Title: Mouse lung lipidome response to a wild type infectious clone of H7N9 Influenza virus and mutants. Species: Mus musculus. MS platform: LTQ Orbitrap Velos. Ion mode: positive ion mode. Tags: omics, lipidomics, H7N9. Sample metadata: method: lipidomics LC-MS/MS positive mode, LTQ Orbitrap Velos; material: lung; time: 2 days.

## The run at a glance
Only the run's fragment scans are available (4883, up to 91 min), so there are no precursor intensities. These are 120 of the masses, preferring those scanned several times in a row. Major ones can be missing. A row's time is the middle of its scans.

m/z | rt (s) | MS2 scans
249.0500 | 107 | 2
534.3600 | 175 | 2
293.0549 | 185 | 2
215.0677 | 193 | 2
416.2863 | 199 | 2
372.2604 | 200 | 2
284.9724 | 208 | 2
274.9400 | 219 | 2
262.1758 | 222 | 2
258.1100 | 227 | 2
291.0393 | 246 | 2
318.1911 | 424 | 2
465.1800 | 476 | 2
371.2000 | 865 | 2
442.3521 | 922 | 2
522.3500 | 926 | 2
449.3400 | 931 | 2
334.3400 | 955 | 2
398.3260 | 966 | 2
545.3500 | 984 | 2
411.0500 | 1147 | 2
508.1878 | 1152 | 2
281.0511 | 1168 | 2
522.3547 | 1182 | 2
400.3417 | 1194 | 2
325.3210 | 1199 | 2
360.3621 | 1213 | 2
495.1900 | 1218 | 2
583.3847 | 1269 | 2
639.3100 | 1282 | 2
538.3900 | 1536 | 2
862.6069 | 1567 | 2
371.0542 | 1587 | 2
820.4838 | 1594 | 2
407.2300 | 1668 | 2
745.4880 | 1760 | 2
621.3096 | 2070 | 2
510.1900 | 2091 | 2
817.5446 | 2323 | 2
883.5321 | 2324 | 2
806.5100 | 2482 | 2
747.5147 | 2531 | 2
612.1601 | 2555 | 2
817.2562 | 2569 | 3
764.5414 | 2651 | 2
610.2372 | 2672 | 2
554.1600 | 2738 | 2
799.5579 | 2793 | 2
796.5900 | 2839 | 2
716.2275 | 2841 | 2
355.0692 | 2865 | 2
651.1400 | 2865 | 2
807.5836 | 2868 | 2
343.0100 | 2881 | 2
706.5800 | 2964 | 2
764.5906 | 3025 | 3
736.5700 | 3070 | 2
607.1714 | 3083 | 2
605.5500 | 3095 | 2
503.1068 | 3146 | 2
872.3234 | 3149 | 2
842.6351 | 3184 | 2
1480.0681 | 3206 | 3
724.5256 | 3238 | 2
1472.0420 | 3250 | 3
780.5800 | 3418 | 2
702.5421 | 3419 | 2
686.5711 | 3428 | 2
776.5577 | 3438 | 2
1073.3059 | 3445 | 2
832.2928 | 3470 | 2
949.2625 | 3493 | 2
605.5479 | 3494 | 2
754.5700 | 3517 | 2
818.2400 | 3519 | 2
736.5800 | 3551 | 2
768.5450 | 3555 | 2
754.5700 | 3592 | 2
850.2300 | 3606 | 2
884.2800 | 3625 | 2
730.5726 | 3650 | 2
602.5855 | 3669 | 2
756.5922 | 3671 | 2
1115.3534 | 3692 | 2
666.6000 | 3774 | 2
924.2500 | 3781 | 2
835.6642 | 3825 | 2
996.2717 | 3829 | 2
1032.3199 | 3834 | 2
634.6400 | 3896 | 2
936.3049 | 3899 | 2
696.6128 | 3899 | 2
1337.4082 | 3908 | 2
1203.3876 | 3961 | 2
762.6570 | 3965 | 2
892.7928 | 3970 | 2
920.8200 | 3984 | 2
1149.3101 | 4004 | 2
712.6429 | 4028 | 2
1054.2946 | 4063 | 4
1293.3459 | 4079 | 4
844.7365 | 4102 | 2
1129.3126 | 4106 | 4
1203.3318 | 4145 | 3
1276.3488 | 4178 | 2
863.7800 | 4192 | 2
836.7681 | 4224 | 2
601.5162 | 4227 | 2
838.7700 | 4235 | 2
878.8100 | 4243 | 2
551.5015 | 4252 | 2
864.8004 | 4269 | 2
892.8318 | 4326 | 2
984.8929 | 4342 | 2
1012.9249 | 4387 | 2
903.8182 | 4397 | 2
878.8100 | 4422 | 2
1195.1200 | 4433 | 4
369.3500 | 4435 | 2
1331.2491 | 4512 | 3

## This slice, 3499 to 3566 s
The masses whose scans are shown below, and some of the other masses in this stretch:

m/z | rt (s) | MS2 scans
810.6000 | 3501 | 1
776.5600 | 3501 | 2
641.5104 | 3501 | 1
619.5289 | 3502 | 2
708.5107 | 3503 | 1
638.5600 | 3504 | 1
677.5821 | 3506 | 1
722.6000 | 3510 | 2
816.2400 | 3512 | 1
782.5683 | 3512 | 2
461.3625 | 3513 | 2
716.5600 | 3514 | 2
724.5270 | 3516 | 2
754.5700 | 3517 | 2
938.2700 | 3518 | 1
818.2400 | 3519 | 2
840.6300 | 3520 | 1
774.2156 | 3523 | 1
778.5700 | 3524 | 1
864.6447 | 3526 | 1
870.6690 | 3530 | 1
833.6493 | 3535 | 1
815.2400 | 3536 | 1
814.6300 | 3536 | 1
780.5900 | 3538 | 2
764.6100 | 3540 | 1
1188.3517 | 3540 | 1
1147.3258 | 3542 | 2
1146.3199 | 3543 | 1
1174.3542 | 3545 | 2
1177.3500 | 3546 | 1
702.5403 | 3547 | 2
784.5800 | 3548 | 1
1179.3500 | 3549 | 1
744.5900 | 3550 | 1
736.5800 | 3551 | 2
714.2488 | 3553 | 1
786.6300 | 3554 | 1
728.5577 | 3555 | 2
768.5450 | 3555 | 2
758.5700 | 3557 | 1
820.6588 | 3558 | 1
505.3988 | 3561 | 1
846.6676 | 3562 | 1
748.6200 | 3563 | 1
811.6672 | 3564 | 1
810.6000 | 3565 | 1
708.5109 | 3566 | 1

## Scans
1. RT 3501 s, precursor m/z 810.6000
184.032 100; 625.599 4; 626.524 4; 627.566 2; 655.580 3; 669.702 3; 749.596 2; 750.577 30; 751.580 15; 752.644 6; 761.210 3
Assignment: Ion formula probably C46H85NO8P+. This scan alone may not settle the call.

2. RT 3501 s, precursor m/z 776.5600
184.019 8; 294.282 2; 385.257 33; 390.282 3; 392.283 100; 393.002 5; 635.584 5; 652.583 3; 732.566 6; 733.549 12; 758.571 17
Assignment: Ion formula probably C45H79NO7P+. Likely class: Glycerophospholipids. This scan alone may not settle the call.
Peaks: 732.566 C44H79NO5P+ loss of CO2

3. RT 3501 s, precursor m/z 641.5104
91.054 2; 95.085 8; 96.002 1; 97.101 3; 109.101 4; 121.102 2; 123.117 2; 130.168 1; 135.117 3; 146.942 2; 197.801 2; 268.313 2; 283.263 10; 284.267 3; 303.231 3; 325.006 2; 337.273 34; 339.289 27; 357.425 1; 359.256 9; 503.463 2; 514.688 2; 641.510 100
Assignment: Ion C39H70NaO5+, likely [M+Na]+ of C39H70O5; structure open.
Peaks: 91.054 C7H7+; 95.085 C7H11+; 97.101 C7H13+; 109.101 C8H13+; 121.102 C9H13+; 123.117 C9H15+; 135.117 C10H15+; 283.263 C18H35O2+; 337.273 C21H37O3+; 339.289 C21H39O3+; 359.256 C21H36NaO3+; 503.463 C37H59+; 641.510 C39H70NaO5+ precursor

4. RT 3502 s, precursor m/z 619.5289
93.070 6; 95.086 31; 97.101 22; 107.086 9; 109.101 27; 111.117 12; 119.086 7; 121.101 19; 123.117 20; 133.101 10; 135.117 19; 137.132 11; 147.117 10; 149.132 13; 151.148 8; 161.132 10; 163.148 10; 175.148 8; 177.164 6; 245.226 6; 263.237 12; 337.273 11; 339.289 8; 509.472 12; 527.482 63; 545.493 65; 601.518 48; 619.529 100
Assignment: Appears at about the same time as scan 3, and together they fit one molecule, C39H70O5, as [M+Na]+ there and [M+H]+ here. That would make the ion C39H71O5+.
Peaks: 93.070 C7H9+; 95.086 C7H11+; 97.101 C7H13+; 107.086 C8H11+; 109.101 C8H13+; 111.117 C8H15+; 119.086 C9H11+; 121.101 C9H13+; 123.117 C9H15+; 133.101 C10H13+; 135.117 C10H15+; 137.132 C10H17+; 147.117 C11H15+; 149.132 C11H17+; 151.148 C11H19+; 161.132 C12H17+; 163.148 C12H19+; 175.148 C13H19+; 177.164 C13H21+; 245.226 C18H29+; 263.237 C18H31O+; 337.273 C21H37O3+; 339.289 C21H39O3+; 509.472 C36H61O+; 527.482 C36H63O2+ loss of C3H8O3; 545.493 C36H65O3+ loss of C3H6O2; 601.518 C39H69O4+ loss of H2O; 619.529 C39H71O5+ precursor

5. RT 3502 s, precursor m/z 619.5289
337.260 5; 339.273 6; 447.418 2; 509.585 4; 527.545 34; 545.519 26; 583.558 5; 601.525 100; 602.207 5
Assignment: Appears at about the same time as scan 3, and the two masses fit one molecule, C39H70O5, as [M+Na]+ there and [M+H]+ here. That would make the ion C39H71O5+.

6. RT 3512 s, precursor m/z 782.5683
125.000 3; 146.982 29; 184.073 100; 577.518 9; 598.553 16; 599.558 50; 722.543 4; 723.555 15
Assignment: Likely the lipid PC 36:4 (C44H80NO8P, [M+H]+). This scan alone may not settle the call.
Peaks: 184.073 C5H15NO4P+; 577.518 C37H69O4+; 723.555 C42H78NO6P+•

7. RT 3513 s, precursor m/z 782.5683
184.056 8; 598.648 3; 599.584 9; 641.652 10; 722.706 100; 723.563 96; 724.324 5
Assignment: Ion formula probably C44H81NO8P+. Some main peaks are unassigned, so the spectrum may be mixed.

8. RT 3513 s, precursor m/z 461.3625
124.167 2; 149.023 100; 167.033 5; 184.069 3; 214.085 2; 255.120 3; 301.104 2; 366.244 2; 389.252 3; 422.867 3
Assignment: Ion C29H49O4+, likely [M+H]+ of C29H48O4; structure open. Likely class: Benzene and substituted derivatives. This scan alone may not settle the call.
Peaks: 149.023 C8H5O3+; 167.033 C8H7O4+
Structure candidates for C29H48O4 [M+H]+, most likely first: 1-O-decyl 2-O-undecyl benzene-1,2-dicarboxylate, CCCCCCCCCCCOC(=O)c1ccccc1C(=O)OCCCCCCCCCC: 0.13; 2-henicosoxycarbonylbenzoic acid, CCCCCCCCCCCCCCCCCCCCCOC(=O)c1ccccc1C(=O)O: 0.08; something else: 0.79

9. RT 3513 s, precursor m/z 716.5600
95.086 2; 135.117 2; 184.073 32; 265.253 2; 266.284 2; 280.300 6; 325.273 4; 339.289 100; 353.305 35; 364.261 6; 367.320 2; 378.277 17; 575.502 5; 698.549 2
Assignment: Ion C40H79NO7P+, likely [M+H]+ of C40H78NO7P; structure open.
Peaks: 184.073 C5H15NO4P+; 280.300 C19H38N+; 339.289 C21H39O3+; 353.305 C22H41O3+; 364.261 C18H39NO4P+; 378.277 C19H41NO4P+; 575.502 C37H67O4+

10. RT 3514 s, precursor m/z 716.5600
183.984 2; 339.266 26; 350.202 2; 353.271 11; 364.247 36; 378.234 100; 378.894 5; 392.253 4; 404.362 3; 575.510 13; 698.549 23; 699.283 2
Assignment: Tentatively the lipid LPC 32:2 (C40H78NO7P, [M+H]+).
Peaks: 339.266 C17H40O4P+; 353.271 C24H35NO+•; 364.247 C21H34NO4+; 698.549 C40H77NO6P+ loss of H2O

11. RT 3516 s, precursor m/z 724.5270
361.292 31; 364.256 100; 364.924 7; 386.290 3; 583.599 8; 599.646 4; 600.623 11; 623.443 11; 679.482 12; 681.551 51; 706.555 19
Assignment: Ion formula probably C41H75NO7P+.

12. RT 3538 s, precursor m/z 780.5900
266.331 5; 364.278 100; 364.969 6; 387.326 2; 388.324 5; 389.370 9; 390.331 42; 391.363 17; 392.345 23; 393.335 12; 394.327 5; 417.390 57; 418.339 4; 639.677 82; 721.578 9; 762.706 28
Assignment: Ion formula probably C45H83NO7P+.

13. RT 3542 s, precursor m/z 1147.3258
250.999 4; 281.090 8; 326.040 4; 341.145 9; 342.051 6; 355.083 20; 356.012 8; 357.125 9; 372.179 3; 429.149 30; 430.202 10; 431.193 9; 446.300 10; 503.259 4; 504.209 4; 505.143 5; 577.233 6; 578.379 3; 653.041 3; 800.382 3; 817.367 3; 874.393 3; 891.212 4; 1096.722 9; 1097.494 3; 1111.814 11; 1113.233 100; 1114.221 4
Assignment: Ion formula probably C54H60NaO26+. Some main peaks are unassigned, so the spectrum may be mixed.

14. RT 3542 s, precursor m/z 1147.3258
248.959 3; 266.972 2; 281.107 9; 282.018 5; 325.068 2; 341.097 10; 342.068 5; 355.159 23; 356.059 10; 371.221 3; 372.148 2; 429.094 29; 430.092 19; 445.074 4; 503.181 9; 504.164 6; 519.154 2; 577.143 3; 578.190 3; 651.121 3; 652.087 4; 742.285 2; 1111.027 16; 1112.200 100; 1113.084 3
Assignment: Ion formula probably C54H60NaO26+. Some main peaks are unassigned, so the spectrum may be mixed.

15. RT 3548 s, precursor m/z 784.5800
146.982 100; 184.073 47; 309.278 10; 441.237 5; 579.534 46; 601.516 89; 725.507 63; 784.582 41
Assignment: Ion formula probably C42H84NNaO8P+.
Peaks: 146.982 C2H5NaO4P+; 309.278 C20H37O2+; 441.237 C21H39NaO6P+; 601.516 C37H70NaO4+; 725.507 C39H75NaO8P+ loss of C3H9N; 784.582 C42H84NNaO8P+ precursor

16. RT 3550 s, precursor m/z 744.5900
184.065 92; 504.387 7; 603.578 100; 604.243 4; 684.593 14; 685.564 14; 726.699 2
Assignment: Ion formula probably C42H83NO7P+.

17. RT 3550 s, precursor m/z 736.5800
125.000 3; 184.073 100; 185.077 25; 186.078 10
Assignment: Tentatively the lipid PC O-32:0;O (C40H82NO8P, [M+H]+).
Peaks: 184.073 C5H15NO4P+

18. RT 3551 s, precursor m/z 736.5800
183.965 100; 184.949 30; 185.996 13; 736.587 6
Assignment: Ion formula probably C40H83NO8P+. This scan alone may not settle the call.

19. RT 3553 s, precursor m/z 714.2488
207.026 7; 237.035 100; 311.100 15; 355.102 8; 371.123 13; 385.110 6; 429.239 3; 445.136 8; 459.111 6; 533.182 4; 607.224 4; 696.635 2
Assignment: Formula candidates: C34H40N3O14+ 0.08. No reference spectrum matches.

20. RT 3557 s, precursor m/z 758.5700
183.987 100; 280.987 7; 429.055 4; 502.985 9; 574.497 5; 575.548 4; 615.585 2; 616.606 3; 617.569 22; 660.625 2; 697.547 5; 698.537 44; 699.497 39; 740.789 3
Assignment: Ion formula probably C40H82NNaO8P+. This ion alone may not settle the call.

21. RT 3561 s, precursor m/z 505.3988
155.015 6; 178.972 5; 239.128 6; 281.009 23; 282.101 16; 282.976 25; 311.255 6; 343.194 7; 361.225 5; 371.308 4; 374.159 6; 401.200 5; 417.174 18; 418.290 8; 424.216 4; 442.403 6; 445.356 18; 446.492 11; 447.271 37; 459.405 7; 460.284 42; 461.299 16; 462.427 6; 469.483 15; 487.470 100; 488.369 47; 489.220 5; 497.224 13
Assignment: Ion formula probably C30H53N2O4+. This scan alone may not settle the call. Some main peaks are unassigned, so the spectrum may be mixed.

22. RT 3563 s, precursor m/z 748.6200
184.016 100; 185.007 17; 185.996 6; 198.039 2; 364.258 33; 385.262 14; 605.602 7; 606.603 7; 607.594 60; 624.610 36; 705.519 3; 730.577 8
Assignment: Likely the lipid PE O-37:0 (C42H86NO7P, [M+H]+).
Peaks: 184.016 C7H7NO3P+

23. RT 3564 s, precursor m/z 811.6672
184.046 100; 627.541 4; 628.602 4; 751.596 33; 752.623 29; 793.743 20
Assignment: Ion formula probably C47H92N2O6P+. This ion alone may not settle the call. Some main peaks are unassigned, so the spectrum may be mixed.

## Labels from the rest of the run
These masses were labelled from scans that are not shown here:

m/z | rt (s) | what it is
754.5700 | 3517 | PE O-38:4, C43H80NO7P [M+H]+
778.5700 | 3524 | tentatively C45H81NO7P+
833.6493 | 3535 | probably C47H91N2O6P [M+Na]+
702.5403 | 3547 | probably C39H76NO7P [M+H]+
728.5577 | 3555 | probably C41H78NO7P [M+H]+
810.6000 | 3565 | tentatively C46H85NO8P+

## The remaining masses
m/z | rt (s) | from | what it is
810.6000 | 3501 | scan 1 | tentatively C46H85NO8P+
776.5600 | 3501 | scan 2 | tentatively C45H79NO7P+
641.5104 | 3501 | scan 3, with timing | probably [M+Na]+ of the molecule that gives 619.5289 (C39H70O5)
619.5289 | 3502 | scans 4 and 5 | probably C39H70O5 [M+H]+
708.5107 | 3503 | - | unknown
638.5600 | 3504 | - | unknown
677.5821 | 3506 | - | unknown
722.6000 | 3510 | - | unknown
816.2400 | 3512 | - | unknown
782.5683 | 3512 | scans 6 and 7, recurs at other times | likely PC 36:4, C44H80NO8P [M+H]+ (perhaps background, or a peak's tail)
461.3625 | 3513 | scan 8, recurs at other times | probably C29H48O4 [M+H]+ (perhaps background, or a peak's tail)
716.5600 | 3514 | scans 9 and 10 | tentatively LPC 32:2, C40H78NO7P [M+H]+
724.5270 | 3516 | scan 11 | tentatively C41H75NO7P+
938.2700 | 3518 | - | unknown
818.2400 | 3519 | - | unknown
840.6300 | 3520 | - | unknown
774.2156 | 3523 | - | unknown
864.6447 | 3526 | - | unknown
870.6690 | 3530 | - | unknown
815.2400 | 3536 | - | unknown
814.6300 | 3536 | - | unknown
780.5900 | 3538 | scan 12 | tentatively C45H83NO7P+
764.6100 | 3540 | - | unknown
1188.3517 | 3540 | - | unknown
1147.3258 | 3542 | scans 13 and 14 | tentatively C54H60NaO26+ (the spectrum may be mixed)
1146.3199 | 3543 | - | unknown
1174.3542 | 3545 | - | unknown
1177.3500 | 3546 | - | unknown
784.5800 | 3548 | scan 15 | tentatively C42H84NNaO8P+
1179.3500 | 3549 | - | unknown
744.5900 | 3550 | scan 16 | tentatively C42H83NO7P+
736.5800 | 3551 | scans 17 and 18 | tentatively PC O-32:0;O, C40H82NO8P [M+H]+
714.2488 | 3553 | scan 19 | unknown
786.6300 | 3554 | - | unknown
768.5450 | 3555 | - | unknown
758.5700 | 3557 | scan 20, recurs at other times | tentatively C40H82NNaO8P+ (perhaps background, or a peak's tail)
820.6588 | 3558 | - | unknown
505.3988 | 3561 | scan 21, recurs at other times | tentatively C30H53N2O4+ (the spectrum may be mixed) (perhaps background, or a peak's tail)
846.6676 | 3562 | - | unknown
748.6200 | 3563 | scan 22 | likely PE O-37:0, C42H86NO7P [M+H]+
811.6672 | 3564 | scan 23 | tentatively C47H92N2O6P+ (the spectrum may be mixed)
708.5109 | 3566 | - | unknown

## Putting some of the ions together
- At 3502 s, 2 masses probably come from one molecule, C39H70O5: 619.5289 [M+H]+ and 641.5104 [M+Na]+.